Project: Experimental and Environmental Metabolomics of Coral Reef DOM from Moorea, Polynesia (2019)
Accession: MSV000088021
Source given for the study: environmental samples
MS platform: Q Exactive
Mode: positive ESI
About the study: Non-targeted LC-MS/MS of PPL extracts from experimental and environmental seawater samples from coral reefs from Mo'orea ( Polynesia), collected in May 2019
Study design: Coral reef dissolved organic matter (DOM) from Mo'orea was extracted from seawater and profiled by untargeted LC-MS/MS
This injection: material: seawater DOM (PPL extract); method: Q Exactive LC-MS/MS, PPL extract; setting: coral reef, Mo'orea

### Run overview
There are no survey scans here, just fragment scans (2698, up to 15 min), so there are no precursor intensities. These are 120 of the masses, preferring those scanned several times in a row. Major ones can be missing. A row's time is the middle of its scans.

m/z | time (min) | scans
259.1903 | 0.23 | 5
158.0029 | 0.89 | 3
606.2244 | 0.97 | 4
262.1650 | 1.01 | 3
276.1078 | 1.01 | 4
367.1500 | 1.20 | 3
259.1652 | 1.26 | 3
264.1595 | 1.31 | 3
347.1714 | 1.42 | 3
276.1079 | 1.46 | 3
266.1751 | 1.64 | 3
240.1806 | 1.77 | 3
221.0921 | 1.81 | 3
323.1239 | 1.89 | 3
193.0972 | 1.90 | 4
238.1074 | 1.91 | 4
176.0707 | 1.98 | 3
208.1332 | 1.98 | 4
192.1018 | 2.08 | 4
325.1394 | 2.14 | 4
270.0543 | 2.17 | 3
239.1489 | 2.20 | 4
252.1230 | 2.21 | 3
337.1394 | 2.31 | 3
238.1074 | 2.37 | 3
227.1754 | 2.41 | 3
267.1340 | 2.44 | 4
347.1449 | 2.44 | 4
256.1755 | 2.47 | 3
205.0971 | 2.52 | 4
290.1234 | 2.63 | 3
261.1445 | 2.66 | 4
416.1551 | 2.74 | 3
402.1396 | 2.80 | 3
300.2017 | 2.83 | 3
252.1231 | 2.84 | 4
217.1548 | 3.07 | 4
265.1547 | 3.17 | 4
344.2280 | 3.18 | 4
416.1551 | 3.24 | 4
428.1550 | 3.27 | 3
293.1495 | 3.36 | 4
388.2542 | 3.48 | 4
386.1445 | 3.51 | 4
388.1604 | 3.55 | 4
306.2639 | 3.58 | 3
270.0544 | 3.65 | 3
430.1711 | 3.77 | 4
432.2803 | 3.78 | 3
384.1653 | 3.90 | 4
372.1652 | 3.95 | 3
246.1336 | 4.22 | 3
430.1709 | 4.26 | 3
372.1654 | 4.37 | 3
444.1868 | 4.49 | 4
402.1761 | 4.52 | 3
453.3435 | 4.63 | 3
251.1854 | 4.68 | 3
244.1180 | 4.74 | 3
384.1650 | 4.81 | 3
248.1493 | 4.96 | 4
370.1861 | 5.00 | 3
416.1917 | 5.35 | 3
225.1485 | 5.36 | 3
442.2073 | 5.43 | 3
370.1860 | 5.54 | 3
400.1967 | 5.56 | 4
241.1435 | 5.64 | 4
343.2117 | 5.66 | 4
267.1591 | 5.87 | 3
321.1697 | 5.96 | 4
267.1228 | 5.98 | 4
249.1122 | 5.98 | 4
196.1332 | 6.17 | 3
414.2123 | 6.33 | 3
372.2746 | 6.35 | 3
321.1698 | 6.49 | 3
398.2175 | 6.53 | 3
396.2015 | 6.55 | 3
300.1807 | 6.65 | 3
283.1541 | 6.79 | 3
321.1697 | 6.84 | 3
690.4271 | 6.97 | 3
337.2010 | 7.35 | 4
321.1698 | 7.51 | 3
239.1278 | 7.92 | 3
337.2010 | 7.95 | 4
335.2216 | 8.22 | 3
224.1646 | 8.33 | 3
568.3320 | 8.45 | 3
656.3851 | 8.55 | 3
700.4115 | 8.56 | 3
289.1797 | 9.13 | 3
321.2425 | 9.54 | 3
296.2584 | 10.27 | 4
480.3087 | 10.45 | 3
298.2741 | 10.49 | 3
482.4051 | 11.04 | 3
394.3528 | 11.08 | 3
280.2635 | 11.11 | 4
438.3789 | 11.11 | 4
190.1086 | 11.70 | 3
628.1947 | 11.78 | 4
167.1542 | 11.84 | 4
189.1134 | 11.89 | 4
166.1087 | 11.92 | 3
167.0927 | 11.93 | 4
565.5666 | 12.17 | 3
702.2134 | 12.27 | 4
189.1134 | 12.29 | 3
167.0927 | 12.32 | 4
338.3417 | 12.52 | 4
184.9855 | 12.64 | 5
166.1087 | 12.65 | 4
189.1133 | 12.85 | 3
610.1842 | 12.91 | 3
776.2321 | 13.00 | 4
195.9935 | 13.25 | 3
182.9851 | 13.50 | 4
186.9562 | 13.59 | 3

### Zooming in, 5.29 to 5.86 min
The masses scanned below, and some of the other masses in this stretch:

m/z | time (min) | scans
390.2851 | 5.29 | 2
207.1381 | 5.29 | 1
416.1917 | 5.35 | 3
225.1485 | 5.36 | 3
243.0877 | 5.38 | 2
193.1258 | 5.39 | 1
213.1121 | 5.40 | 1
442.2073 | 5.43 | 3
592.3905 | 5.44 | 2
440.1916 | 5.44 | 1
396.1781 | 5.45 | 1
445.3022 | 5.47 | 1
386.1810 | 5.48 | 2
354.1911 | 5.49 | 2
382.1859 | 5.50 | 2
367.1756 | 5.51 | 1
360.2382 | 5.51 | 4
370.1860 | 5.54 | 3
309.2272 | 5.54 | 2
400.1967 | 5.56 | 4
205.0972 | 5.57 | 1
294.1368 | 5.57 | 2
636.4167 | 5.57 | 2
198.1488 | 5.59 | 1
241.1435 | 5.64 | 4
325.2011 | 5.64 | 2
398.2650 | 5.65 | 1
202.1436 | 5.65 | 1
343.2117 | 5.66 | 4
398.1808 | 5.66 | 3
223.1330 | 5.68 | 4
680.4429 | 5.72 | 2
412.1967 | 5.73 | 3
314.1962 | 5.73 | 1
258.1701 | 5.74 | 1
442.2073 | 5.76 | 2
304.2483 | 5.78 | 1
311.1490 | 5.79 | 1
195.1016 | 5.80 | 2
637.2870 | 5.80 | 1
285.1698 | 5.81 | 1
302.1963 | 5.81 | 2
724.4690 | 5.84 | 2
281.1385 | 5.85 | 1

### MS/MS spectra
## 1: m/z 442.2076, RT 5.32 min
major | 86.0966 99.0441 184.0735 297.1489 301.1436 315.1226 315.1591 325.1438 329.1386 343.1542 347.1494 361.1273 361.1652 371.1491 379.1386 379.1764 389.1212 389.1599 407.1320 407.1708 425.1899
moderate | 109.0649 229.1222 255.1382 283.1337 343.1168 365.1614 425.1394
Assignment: Precursor loses H2O + NH3 to 407.1708. Formula candidates: C21H32NO9+ 0.62. If C21H32NO9+: fragment formulas: 407.1708 C21H27O8+, 389.1599 C21H25O7+, 379.1764 C20H27O7+, 379.1386 C19H23O8+, 371.1491 C21H23O6+, 361.1652 C20H25O6+, 361.1273 C19H21O7+, 347.1494 C19H23O6+, 343.1542 C20H23O5+, 343.1168 C19H19O6+, 329.1386 C19H21O5+, 325.1438 C20H21O4+, 315.1591 C19H23O4+, 315.1226 C18H19O5+, 301.1436 C18H21O4+, 297.1489 C19H21O3+, 283.1337 C18H19O3+, 229.1222 C15H17O2+, 109.0649 C7H9O+, 99.0441 C5H7O2+.

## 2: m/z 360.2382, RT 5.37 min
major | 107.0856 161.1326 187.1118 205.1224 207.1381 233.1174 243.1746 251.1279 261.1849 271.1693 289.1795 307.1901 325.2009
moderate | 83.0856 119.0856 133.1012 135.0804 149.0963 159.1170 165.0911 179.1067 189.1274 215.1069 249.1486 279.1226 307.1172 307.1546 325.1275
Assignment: Likely formula C18H30O6 ([M+NH4]+, ion C18H34NO6+). Estimated probability 0.89.
Annotated peaks: 325.2009: C18H29O5+ (loss of H2O + NH3); 307.1901: C18H27O4+ (loss of 2 H2O + NH3); 289.1795: C18H25O3+; 271.1693: C18H23O2+; 261.1849: C17H25O2+; 249.1486: C15H21O3+; 243.1746: C17H23O+; 189.1274: C13H17O+; 187.1118: C13H15O+; 179.1067: C11H15O2+; 165.0911: C10H13O2+; 161.1326: C12H17+; 159.1170: C12H15+; 149.0963: C10H13O+; 135.0804: C9H11O+; 133.1012: C10H13+; 119.0856: C9H11+; 107.0856: C8H11+; 83.0856: C6H11+

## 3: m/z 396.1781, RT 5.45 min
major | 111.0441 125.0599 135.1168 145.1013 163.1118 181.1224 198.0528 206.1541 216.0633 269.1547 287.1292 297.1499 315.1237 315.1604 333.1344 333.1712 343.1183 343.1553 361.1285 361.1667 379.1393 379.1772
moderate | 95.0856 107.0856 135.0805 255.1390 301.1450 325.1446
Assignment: Fragments with one fitting formula: 163.1118 C11H15O+, 145.1013 C11H13+, 135.1168 C10H15+, 135.0805 C9H11O+, 125.0599 C7H9O2+, 111.0441 C6H7O2+, 107.0856 C8H11+, 95.0856 C7H11+.

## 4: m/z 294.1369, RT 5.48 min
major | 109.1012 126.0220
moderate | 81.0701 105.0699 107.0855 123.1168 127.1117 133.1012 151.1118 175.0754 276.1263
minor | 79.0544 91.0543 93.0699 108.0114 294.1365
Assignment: A weak lead: FA 10:1;O amide of taurine, C12H23NO5S, [M+H]+. Estimated probability 0.53.
Annotated peaks: 294.1365: C12H24NO5S+ precursor; 276.1263: C12H22NO4S+ (loss of H2O); 175.0754: C11H11O2+; 151.1118: C10H15O+; 133.1012: C10H13+; 127.1117: C8H15O+; 126.0220: C2H8NO3S+; 123.1168: C9H15+; 109.1012: C8H13+; 108.0114: C2H6NO2S+; 107.0855: C8H11+; 105.0699: C8H9+; 81.0701: C6H9+

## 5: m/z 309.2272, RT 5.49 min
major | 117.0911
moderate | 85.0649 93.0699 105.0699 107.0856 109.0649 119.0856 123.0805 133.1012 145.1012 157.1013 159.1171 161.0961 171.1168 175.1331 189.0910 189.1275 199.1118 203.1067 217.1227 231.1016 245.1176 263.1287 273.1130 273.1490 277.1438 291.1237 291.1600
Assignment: Best ion formula, uncertain: C15H33O6+. Estimated probability 0.81.
Annotated peaks: 175.1331: C9H19O3+; 161.0961: C11H13O+; 159.1171: C12H15+; 157.1013: C12H13+; 145.1012: C11H13+; 133.1012: C10H13+; 123.0805: C8H11O+; 119.0856: C9H11+; 117.0911: C6H13O2+; 109.0649: C7H9O+; 107.0856: C8H11+; 105.0699: C8H9+; 93.0699: C7H9+; 85.0649: C5H9O+
Candidates for C15H32O6 [M+H]+, with the chance of each: PPG (5), CC(O)COC(C)COC(C)COC(C)COC(C)CO (0.19); CC(O)COC(C)COCC(C)OCC(C)OCC(C)O (0.03); other (0.78)

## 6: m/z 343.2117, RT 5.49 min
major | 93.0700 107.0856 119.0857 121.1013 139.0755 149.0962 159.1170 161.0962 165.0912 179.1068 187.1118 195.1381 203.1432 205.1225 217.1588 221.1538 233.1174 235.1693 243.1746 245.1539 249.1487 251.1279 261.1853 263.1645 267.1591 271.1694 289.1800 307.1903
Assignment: Likely formula C18H30O6 ([M+H]+, ion C18H31O6+). Estimated probability 0.91.
Annotated peaks: 307.1903: C18H27O4+ (loss of 2 H2O); 289.1800: C18H25O3+ (loss of 3 H2O); 271.1694: C18H23O2+; 267.1591: C15H23O4+ (loss of C3H8O2); 263.1645: C16H23O3+; 261.1853: C17H25O2+; 249.1487: C15H21O3+; 245.1539: C16H21O2+; 243.1746: C17H23O+; 235.1693: C15H23O2+; 221.1538: C14H21O2+; 217.1588: C15H21O+; 195.1381: C12H19O2+; 187.1118: C13H15O+; 179.1068: C11H15O2+; 165.0912: C10H13O2+; 161.0962: C11H13O+; 159.1170: C12H15+; 149.0962: C10H13O+; 139.0755: C8H11O2+; 119.0857: C9H11+; 107.0856: C8H11+; 93.0700: C7H9+

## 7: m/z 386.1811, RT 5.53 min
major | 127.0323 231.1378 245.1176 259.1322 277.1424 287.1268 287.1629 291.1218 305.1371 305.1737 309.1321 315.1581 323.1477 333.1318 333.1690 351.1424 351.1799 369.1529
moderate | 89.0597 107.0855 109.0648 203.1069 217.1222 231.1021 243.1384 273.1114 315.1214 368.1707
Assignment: Likely formula C18H24O8 ([M+NH4]+, ion C18H28NO8+).

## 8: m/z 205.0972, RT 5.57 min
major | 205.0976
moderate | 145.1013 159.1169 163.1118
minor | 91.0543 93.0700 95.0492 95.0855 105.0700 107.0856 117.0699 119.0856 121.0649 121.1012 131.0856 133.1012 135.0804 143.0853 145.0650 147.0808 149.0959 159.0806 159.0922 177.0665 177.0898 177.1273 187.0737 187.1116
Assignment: Likely formula C11H12N2O2 ([M+H]+, ion C11H13N2O2+). Estimated probability 0.74.
Annotated peaks: 205.0976: C11H13N2O2+ precursor; 177.0665: C9H9N2O2+ (loss of C2H4); 159.0922: C10H11N2+ (loss of CH2O2); 149.0959: C10H13O+ (loss of CN2O); 147.0808: C10H11O+ (loss of CH2N2O); 145.0650: C10H9O+ (loss of CH4N2O); 135.0804: C9H11O+ (loss of C2H2N2O); 133.1012: C10H13+ (loss of CN2O2); 131.0856: C10H11+ (loss of CH2N2O2); 121.0649: C8H9O+ (loss of C3H4N2O); 119.0856: C9H11+ (loss of C2H2N2O2); 117.0699: C9H9+ (loss of C2H4N2O2); 107.0856: C8H11+ (loss of C3H2N2O2); 105.0700: C8H9+; 95.0855: C7H11+; 95.0492: C6H7O+; 93.0700: C7H9+; 91.0543: C7H7+

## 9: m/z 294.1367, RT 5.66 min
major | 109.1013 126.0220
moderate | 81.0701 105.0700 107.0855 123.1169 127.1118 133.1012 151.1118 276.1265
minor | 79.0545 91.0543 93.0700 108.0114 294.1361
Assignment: A weak lead: FA 10:1;O amide of taurine, C12H23NO5S, [M+H]+. Estimated probability 0.53.
Annotated peaks: 294.1361: C12H24NO5S+ precursor; 276.1265: C12H22NO4S+ (loss of H2O); 151.1118: C10H15O+; 133.1012: C10H13+; 127.1118: C8H15O+; 126.0220: C2H8NO3S+; 123.1169: C9H15+; 109.1013: C8H13+; 108.0114: C2H6NO2S+; 107.0855: C8H11+; 105.0700: C8H9+; 81.0701: C6H9+

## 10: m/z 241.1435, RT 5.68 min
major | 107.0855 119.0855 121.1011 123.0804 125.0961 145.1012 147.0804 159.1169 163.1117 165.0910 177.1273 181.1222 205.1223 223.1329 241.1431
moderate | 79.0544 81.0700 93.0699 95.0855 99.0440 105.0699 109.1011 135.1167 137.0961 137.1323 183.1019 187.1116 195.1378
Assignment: Ion formula C13H21O4+; adduct and structure open. Estimated probability 1.00.
Annotated peaks: 241.1431: C13H21O4+ precursor; 223.1329: C13H19O3+ (loss of H2O); 205.1223: C13H17O2+ (loss of 2 H2O); 195.1378: C12H19O2+ (loss of CH2O2); 187.1116: C13H15O+ (loss of 3 H2O); 183.1019: C10H15O3+ (loss of C3H6O); 181.1222: C11H17O2+ (loss of C2H4O2); 177.1273: C12H17O+ (loss of CH2O2 + H2O); 165.0910: C10H13O2+ (loss of C3H8O2); 163.1117: C11H15O+ (loss of C2H6O3); 159.1169: C12H15+; 147.0804: C10H11O+; 145.1012: C11H13+; 137.1323: C10H17+; 137.0961: C9H13O+; 135.1167: C10H15+; 125.0961: C8H13O+; 123.0804: C8H11O+; 119.0855: C9H11+; 109.1011: C8H13+; 107.0855: C8H11+; 105.0699: C8H9+; 99.0440: C5H7O2+; 95.0855: C7H11+; 93.0699: C7H9+; 81.0700: C6H9+; 79.0544: C6H7+

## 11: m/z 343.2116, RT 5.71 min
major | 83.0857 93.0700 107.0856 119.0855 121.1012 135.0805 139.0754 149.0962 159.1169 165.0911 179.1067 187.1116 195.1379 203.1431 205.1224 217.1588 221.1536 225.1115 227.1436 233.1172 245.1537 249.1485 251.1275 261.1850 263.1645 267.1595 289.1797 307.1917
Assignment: Precursor loses 2 H2O to 307.1917, 3 H2O to 289.1797. Formula candidates: C18H31O6+ 0.84. If C18H31O6+: fragment formulas: 289.1797 C18H25O3+, 267.1595 C15H23O4+, 263.1645 C16H23O3+, 261.1850 C17H25O2+, 249.1485 C15H21O3+, 245.1537 C16H21O2+, 227.1436 C16H19O+, 225.1115 C12H17O4+, 221.1536 C14H21O2+, 217.1588 C15H21O+, 195.1379 C12H19O2+, 187.1116 C13H15O+, 179.1067 C11H15O2+, 165.0911 C10H13O2+, 159.1169 C12H15+, 149.0962 C10H13O+, 139.0754 C8H11O2+, 135.0805 C9H11O+, 119.0855 C9H11+, 107.0856 C8H11+, 93.0700 C7H9+, 83.0857 C6H11+.

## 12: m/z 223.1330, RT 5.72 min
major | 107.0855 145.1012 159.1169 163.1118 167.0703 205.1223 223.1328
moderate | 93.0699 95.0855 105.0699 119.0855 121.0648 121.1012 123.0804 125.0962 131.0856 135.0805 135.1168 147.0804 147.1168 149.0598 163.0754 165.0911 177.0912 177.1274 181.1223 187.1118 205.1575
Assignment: Ion formula C13H19O3+; adduct and structure open. Estimated probability 1.00.
Annotated peaks: 223.1328: C13H19O3+ precursor; 205.1223: C13H17O2+ (loss of H2O); 187.1118: C13H15O+ (loss of 2 H2O); 181.1223: C11H17O2+ (loss of C2H2O); 177.1274: C12H17O+ (loss of CH2O2); 177.0912: C11H13O2+ (loss of C2H6O); 167.0703: C9H11O3+ (loss of C4H8); 165.0911: C10H13O2+ (loss of C3H6O); 163.1118: C11H15O+ (loss of C2H4O2); 163.0754: C10H11O2+ (loss of C3H8O); 159.1169: C12H15+ (loss of CH2O2 + H2O); 149.0598: C9H9O2+ (loss of C4H10O); 147.1168: C11H15+ (loss of C2H4O3); 147.0804: C10H11O+ (loss of C3H8O2); 145.1012: C11H13+ (loss of C2H6O3); 135.1168: C10H15+ (loss of C3H4O3); 135.0805: C9H11O+ (loss of C4H8O2); 131.0856: C10H11+ (loss of C3H8O3); 125.0962: C8H13O+ (loss of C5H6O2); 123.0804: C8H11O+; 121.0648: C8H9O+; 119.0855: C9H11+; 107.0855: C8H11+; 105.0699: C8H9+; 95.0855: C7H11+; 93.0699: C7H9+

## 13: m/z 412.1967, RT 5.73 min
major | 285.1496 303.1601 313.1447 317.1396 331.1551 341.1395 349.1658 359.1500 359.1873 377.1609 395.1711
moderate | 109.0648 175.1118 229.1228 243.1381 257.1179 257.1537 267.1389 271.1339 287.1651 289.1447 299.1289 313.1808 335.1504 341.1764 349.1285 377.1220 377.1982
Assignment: Likely formula C20H26O8 ([M+NH4]+, ion C20H30NO8+). Estimated probability 0.98.
Annotated peaks: 395.1711: C20H27O8+ (loss of NH3); 377.1609: C20H25O7+ (loss of H2O + NH3); 359.1500: C20H23O6+ (loss of 2 H2O + NH3); 349.1658: C19H25O6+ (loss of CH5NO2); 349.1285: C18H21O7+; 341.1395: C20H21O5+; 331.1551: C19H23O5+; 303.1601: C18H23O4+; 299.1289: C18H19O4+; 287.1651: C18H23O3+; 285.1496: C18H21O3+; 271.1339: C17H19O3+; 267.1389: C18H19O2+; 257.1537: C17H21O2+; 243.1381: C16H19O2+; 229.1228: C15H17O2+; 175.1118: C12H15O+; 109.0648: C7H9O+

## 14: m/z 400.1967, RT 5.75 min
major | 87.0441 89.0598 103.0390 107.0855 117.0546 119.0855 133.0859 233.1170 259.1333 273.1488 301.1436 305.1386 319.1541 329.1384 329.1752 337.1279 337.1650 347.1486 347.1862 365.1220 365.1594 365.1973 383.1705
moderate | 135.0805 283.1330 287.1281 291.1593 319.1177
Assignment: Likely formula C19H26O8 ([M+NH4]+, ion C19H30NO8+). Estimated probability 0.93.
Annotated peaks: 383.1705: C19H27O8+ (loss of NH3); 365.1594: C19H25O7+ (loss of H2O + NH3); 347.1486: C19H23O6+ (loss of 2 H2O + NH3); 337.1650: C18H25O6+ (loss of CH5NO2); 337.1279: C17H21O7+; 329.1384: C19H21O5+; 319.1541: C18H23O5+; 319.1177: C17H19O6+; 305.1386: C17H21O5+; 301.1436: C18H21O4+; 291.1593: C17H23O4+; 287.1281: C17H19O4+; 283.1330: C18H19O3+; 273.1488: C17H21O3+; 259.1333: C16H19O3+; 233.1170: C14H17O3+; 135.0805: C9H11O+; 133.0859: C6H13O3+; 119.0855: C9H11+; 117.0546: C5H9O3+; 107.0855: C8H11+; 103.0390: C4H7O3+; 89.0598: C4H9O2+; 87.0441: C4H7O2+

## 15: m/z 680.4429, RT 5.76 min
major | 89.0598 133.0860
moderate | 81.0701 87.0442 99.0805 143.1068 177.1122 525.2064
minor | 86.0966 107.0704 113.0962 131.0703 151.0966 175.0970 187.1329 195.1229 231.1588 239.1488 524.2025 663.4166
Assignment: [M+NH4]+ of C30H62O15; a weak lead is OCCOCCOCCOCCOCCOCCOCCCCOCCOCCOCCOCCOCCOCCOCCO or something close to it. Estimated probability 0.52. Likely class: Organooxygen compounds.
Annotated peaks: 231.1588: C12H23O4+; 187.1329: C10H19O3+; 177.1122: C8H17O4+; 143.1068: C8H15O2+; 133.0860: C6H13O3+; 131.0703: C6H11O3+; 113.0962: C7H13O+; 99.0805: C6H11O+; 89.0598: C4H9O2+; 87.0442: C4H7O2+; 81.0701: C6H9+

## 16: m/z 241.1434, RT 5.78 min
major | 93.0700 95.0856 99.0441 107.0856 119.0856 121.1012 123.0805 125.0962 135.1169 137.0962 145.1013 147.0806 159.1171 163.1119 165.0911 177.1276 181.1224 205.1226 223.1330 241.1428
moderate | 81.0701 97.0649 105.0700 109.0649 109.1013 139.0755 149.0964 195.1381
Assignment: Ion formula C13H21O4+; adduct and structure open. Estimated probability 1.00.
Annotated peaks: 241.1428: C13H21O4+ precursor; 223.1330: C13H19O3+ (loss of H2O); 205.1226: C13H17O2+ (loss of 2 H2O); 195.1381: C12H19O2+ (loss of CH2O2); 181.1224: C11H17O2+ (loss of C2H4O2); 177.1276: C12H17O+ (loss of CH2O2 + H2O); 165.0911: C10H13O2+ (loss of C3H8O2); 163.1119: C11H15O+ (loss of C2H6O3); 159.1171: C12H15+; 149.0964: C10H13O+ (loss of C3H8O3); 147.0806: C10H11O+; 145.1013: C11H13+; 139.0755: C8H11O2+; 137.0962: C9H13O+; 135.1169: C10H15+; 125.0962: C8H13O+; 123.0805: C8H11O+; 119.0856: C9H11+; 109.1013: C8H13+; 109.0649: C7H9O+; 107.0856: C8H11+; 105.0700: C8H9+; 99.0441: C5H7O2+; 97.0649: C6H9O+; 95.0856: C7H11+; 93.0700: C7H9+; 81.0701: C6H9+

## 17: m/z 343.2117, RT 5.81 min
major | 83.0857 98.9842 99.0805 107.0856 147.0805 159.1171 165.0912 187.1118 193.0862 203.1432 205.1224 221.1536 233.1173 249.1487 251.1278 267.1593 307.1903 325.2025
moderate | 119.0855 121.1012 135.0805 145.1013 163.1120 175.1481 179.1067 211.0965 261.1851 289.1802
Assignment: Best ion formula, uncertain: C18H31O6+. Estimated probability 0.81.
Annotated peaks: 307.1903: C18H27O4+ (loss of 2 H2O); 289.1802: C18H25O3+ (loss of 3 H2O); 267.1593: C15H23O4+ (loss of C3H8O2); 261.1851: C17H25O2+; 249.1487: C15H21O3+; 221.1536: C14H21O2+; 211.0965: C11H15O4+; 187.1118: C13H15O+; 179.1067: C11H15O2+; 175.1481: C13H19+; 165.0912: C10H13O2+; 163.1120: C11H15O+; 159.1171: C12H15+; 147.0805: C10H11O+; 145.1013: C11H13+; 135.0805: C9H11O+; 119.0855: C9H11+; 107.0856: C8H11+; 99.0805: C6H11O+; 83.0857: C6H11+

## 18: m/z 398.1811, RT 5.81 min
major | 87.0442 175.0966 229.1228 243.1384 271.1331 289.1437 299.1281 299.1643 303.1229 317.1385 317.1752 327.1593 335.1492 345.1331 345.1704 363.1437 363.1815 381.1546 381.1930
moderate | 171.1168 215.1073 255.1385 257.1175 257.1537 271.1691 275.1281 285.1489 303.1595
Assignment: Likely formula C19H24O8 ([M+NH4]+, ion C19H28NO8+). Estimated probability 0.95.
Annotated peaks: 381.1546: C19H25O8+ (loss of NH3); 363.1437: C19H23O7+ (loss of H2O + NH3); 345.1331: C19H21O6+ (loss of 2 H2O + NH3); 335.1492: C18H23O6+ (loss of CH5NO2); 317.1385: C18H21O5+; 303.1595: C18H23O4+ (loss of CH5NO4); 303.1229: C17H19O5+; 299.1281: C18H19O4+; 289.1437: C17H21O4+; 285.1489: C18H21O3+; 275.1281: C16H19O4+; 271.1691: C18H23O2+; 271.1331: C17H19O3+; 257.1537: C17H21O2+; 257.1175: C16H17O3+; 255.1385: C17H19O2+; 243.1384: C16H19O2+; 229.1228: C15H17O2+; 215.1073: C14H15O2+; 175.0966: C8H15O4+; 171.1168: C13H15+; 87.0442: C4H7O2+

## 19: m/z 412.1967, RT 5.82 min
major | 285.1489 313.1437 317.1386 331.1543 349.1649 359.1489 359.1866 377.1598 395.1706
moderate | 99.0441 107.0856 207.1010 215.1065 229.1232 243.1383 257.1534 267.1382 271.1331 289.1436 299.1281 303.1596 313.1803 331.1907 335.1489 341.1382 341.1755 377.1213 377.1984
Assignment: Likely formula C20H26O8 ([M+NH4]+, ion C20H30NO8+). Estimated probability 0.98.
Annotated peaks: 395.1706: C20H27O8+ (loss of NH3); 377.1598: C20H25O7+ (loss of H2O + NH3); 359.1489: C20H23O6+ (loss of 2 H2O + NH3); 349.1649: C19H25O6+ (loss of CH5NO2); 341.1382: C20H21O5+; 335.1489: C18H23O6+ (loss of C2H7NO2); 331.1543: C19H23O5+; 317.1386: C18H21O5+; 313.1437: C19H21O4+; 303.1596: C18H23O4+; 299.1281: C18H19O4+; 289.1436: C17H21O4+; 285.1489: C18H21O3+; 271.1331: C17H19O3+; 267.1382: C18H19O2+; 257.1534: C17H21O2+; 243.1383: C16H19O2+; 229.1232: C15H17O2+; 215.1065: C14H15O2+; 207.1010: C12H15O3+; 107.0856: C8H11+; 99.0441: C5H7O2+

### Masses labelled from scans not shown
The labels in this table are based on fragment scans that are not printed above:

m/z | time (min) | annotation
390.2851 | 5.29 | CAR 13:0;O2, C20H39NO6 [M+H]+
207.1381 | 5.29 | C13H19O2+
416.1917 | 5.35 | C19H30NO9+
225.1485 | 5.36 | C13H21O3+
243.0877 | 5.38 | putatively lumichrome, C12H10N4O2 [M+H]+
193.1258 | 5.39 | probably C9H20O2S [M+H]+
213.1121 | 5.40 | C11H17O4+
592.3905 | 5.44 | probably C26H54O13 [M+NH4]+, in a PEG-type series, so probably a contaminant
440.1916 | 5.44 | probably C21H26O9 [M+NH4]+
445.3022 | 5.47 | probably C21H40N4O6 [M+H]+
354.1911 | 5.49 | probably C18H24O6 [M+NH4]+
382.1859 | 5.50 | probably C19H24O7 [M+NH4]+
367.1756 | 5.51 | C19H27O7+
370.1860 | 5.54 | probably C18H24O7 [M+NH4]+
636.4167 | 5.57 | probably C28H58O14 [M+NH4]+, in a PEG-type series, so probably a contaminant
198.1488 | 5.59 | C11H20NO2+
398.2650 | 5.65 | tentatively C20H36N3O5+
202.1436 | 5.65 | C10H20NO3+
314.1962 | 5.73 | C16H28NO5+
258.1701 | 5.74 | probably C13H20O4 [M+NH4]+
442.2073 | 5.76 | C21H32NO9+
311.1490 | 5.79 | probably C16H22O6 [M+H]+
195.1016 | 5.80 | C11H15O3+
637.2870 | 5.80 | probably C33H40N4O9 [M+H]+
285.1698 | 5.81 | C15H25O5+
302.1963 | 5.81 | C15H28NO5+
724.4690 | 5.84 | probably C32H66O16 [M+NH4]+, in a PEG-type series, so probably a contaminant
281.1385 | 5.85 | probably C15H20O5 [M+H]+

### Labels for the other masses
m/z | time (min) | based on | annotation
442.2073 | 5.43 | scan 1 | unlabelled
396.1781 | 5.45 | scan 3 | unlabelled
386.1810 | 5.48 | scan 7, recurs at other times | probably C18H24O8 [M+NH4]+ (perhaps background, or a peak's tail)
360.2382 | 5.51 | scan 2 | probably C18H30O6 [M+NH4]+
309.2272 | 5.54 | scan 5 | tentatively C15H33O6+
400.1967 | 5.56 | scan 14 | probably C19H26O8 [M+NH4]+
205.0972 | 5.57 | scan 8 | probably C11H12N2O2 [M+H]+
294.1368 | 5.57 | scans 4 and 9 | tentatively FA 10:1;O amide of taurine, C12H23NO5S [M+H]+
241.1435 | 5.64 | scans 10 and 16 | C13H21O4+
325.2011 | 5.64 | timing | probably [M+H-H2O]+ of the molecule that gives 343.2117 (C18H30O6)
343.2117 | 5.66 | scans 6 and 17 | probably C18H30O6 [M+H]+
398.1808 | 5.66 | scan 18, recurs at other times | probably C19H24O8 [M+NH4]+ (perhaps background, or a peak's tail)
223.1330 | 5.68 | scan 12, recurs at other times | C13H19O3+ (perhaps background, or a peak's tail)
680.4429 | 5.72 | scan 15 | tentatively OCCOCCOCCOCCOCCOCCOCCCCOCCOCCOCCOCCOCCOCCOCCO or an isomer, C30H62O15 [M+NH4]+, usually a lab contaminant
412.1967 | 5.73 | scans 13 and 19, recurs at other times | probably C20H26O8 [M+NH4]+ (perhaps background, or a peak's tail)
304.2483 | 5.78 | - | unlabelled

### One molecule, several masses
- At 5.66 min, 2 masses probably come from one molecule, C18H30O6: 343.2117 [M+H]+ and 325.2011 [M+H-H2O]+.